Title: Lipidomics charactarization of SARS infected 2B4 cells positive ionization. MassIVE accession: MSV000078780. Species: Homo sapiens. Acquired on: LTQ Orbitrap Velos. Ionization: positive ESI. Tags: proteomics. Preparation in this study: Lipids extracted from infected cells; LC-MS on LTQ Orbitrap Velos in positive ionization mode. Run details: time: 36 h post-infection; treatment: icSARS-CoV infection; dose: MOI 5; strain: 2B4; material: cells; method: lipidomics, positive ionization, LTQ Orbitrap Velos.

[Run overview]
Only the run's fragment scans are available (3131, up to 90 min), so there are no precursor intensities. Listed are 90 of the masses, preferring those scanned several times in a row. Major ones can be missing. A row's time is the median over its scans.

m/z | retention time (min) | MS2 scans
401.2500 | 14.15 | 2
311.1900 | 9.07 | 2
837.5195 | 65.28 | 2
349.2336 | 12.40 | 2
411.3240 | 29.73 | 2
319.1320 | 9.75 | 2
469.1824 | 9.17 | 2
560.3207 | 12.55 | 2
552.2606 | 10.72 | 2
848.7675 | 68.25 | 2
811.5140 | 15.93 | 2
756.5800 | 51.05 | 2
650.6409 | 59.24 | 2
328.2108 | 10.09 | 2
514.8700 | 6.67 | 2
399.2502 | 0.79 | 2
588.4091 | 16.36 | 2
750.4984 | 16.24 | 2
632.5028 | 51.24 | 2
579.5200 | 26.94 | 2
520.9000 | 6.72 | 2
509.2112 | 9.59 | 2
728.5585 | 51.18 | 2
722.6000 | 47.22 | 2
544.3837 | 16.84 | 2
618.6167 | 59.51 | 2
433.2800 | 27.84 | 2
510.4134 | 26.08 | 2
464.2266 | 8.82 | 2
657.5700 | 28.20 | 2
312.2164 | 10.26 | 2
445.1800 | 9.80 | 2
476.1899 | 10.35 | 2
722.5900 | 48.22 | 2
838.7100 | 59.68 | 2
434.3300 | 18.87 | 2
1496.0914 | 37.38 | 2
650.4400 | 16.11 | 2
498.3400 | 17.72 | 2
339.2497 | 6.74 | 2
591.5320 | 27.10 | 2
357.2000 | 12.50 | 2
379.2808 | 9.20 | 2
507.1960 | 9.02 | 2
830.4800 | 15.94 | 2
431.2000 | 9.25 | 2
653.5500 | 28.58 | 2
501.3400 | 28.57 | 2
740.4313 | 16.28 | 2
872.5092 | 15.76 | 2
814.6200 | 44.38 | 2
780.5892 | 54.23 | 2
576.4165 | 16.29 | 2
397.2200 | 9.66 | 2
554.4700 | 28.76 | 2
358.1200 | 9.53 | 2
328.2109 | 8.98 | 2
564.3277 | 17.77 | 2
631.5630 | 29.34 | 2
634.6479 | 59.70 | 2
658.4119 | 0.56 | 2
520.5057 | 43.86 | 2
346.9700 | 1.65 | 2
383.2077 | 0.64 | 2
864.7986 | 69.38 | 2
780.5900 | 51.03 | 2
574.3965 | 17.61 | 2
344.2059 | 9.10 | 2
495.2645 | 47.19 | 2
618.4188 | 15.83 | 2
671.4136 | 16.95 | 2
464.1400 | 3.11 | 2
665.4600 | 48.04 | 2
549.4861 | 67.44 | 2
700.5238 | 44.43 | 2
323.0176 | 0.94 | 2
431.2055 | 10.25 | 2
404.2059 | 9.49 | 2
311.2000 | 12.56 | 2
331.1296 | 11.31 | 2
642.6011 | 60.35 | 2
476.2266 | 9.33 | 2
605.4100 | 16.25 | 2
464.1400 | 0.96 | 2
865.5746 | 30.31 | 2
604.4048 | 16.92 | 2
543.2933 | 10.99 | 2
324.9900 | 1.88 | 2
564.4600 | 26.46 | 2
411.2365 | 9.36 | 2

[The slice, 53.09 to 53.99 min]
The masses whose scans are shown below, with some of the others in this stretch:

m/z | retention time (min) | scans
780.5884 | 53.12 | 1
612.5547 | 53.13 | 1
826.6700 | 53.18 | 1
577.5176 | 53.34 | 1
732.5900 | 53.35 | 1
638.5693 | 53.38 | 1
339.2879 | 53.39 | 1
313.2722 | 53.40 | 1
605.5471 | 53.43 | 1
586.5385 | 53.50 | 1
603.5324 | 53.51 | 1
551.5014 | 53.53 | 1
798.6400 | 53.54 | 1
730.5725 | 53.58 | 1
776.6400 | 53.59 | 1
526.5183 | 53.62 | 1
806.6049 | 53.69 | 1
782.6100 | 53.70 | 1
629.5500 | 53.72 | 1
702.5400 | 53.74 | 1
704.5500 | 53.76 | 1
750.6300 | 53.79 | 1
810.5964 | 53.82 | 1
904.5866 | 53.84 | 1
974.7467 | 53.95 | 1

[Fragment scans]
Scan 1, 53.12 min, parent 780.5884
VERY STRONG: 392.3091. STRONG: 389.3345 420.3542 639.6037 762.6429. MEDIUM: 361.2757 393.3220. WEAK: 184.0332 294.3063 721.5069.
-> Ion formula probably C45H83NO7P+. This scan alone may not settle the call.

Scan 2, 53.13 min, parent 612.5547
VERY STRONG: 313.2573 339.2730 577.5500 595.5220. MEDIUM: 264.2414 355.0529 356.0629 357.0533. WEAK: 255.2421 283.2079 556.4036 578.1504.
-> The ion is C37H74NO5+. This scan alone may not settle the call. Much of the strong signal is not assigned to this ion.

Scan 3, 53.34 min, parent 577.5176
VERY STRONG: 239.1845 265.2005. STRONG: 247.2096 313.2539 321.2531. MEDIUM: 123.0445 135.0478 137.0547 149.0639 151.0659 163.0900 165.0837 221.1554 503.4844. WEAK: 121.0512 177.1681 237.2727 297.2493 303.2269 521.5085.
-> Ion formula probably C37H69O4+. This scan alone may not settle the call.

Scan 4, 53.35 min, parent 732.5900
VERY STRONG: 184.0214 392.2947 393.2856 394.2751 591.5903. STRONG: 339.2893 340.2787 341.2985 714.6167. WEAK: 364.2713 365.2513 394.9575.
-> The ion is C41H83NO7P+. This scan alone may not settle the call.

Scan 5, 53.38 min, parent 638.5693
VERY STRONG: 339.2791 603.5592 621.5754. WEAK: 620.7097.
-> Ion formula probably C39H76NO5+. This scan alone may not settle the call.

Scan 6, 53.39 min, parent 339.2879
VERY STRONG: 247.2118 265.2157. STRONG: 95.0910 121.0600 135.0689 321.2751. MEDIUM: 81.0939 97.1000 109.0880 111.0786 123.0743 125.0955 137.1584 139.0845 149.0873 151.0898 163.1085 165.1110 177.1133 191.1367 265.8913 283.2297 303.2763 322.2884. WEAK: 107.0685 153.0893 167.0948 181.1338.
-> Ion formula probably C21H39O3+. Much of the strong signal is not assigned to this ion.

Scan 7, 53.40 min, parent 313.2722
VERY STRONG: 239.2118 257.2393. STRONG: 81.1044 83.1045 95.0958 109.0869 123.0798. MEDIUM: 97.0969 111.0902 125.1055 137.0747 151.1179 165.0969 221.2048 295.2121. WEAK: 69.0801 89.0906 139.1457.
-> The ion is C19H37O3+. This scan alone may not settle the call. Much of the strong signal is not assigned to this ion.

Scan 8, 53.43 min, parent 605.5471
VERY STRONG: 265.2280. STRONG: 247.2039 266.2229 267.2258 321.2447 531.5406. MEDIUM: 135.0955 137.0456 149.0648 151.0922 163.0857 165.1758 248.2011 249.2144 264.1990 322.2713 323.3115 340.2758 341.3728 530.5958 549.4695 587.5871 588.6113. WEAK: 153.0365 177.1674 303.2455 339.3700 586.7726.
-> Ion formula probably C39H73O4+. This scan alone may not settle the call.

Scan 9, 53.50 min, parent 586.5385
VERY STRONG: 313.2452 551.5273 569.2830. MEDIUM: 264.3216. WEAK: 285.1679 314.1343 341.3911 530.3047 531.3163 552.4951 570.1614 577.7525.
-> A weak lead: Cer 35:0;O4, C35H71NO5, [M+H]+. Much of the strong signal is not assigned to this ion.

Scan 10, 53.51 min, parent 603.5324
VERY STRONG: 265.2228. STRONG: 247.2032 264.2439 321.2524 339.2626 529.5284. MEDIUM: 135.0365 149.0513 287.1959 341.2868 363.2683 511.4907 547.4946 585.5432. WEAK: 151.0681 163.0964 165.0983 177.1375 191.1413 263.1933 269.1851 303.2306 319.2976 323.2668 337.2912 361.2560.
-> Ion formula probably C39H71O4+. Much of the strong signal is not assigned to this ion.

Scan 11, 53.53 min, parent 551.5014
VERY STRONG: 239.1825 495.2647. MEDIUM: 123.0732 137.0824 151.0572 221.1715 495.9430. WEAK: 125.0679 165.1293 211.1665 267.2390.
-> The ion is C35H67O4+. This scan alone may not settle the call. Much of the strong signal is not assigned to this ion.

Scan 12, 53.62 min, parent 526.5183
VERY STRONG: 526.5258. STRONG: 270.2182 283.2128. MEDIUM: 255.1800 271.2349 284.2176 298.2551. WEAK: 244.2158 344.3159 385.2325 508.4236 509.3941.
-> Candidate ion formulas, none certain: C33H68NO3+ 0.54. The first would be C33H67NO3 as [M+H]+.

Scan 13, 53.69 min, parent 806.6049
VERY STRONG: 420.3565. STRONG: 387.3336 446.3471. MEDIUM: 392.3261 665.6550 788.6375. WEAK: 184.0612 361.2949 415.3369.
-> The ion is C47H85NO7P+. This scan alone may not settle the call.

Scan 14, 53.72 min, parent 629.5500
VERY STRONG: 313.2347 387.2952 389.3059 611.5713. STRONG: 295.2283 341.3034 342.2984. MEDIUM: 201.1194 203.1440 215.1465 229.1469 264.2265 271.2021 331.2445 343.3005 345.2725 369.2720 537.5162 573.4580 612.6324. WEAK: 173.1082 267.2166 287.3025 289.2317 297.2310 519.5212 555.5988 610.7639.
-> Ion formula probably C41H73O4+. This scan alone may not settle the call.

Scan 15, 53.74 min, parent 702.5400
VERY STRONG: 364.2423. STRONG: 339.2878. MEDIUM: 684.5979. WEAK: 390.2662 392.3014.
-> Ion formula probably C39H77NO7P+. This scan alone may not settle the call.

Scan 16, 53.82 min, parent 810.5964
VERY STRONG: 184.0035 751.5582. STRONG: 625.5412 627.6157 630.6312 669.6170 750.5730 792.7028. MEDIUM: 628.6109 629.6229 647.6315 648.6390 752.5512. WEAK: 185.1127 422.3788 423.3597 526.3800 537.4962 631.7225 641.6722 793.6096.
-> A weak lead: PC 38:4, C46H85NO8P, [M]+. (p = 0.58).
Annotated peaks: 629.6229 C43H81O2+ | 647.6315 C43H83O3+ | 669.6170 C45H81O3+ | 751.5582 C44H80O7P+ (C2H5NO lost)

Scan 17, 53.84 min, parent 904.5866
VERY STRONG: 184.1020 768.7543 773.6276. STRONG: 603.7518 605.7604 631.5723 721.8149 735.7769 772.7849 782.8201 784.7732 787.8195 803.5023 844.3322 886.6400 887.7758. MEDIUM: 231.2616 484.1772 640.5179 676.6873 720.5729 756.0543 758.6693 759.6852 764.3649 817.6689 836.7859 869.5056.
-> Ion formula probably C47H87NO13P+. Much of the strong signal is not assigned to this ion.

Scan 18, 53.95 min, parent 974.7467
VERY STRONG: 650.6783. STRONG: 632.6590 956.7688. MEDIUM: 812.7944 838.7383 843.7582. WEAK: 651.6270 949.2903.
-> Probably Hex2Cer 42:1;O2, C54H103NO13, as [M+H]+. This scan alone may not settle the call. (p = 0.76).
Annotated peaks: 650.6783 C43H88NO2+

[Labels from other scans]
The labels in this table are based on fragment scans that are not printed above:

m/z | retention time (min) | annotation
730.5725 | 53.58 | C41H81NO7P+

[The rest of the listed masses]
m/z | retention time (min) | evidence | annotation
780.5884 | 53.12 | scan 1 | tentatively C45H83NO7P+
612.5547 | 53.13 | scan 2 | probably C37H74NO5+ (the spectrum may be mixed)
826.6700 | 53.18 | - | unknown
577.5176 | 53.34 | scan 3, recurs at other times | tentatively C37H69O4+ (perhaps background, or a peak's tail)
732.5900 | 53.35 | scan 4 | probably C41H83NO7P+
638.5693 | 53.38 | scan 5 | tentatively C39H76NO5+
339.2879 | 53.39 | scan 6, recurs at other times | tentatively C21H39O3+ (the spectrum may be mixed) (perhaps background, or a peak's tail)
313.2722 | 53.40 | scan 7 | probably C19H37O3+ (the spectrum may be mixed)
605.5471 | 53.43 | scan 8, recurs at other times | tentatively C39H73O4+ (perhaps background, or a peak's tail)
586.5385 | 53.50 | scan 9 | tentatively Cer 35:0;O4, C35H71NO5 [M+H]+ (the spectrum may be mixed)
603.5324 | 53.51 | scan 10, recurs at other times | tentatively C39H71O4+ (the spectrum may be mixed) (perhaps background, or a peak's tail)
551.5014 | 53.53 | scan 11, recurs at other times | probably C35H67O4+ (the spectrum may be mixed) (perhaps background, or a peak's tail)
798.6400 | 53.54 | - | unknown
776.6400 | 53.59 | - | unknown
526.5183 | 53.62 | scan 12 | unknown
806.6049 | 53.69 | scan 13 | probably C47H85NO7P+
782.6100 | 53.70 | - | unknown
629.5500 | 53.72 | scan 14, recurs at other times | tentatively C41H73O4+ (perhaps background, or a peak's tail)
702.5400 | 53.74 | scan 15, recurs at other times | tentatively C39H77NO7P+ (perhaps background, or a peak's tail)
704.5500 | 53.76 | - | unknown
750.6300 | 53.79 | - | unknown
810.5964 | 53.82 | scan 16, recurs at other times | tentatively PC 38:4, C46H85NO8P [M]+ (perhaps background, or a peak's tail)
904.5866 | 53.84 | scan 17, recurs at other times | tentatively C47H87NO13P+ (the spectrum may be mixed) (perhaps background, or a peak's tail)
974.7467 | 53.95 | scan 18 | likely Hex2Cer 42:1;O2, C54H103NO13 [M+H]+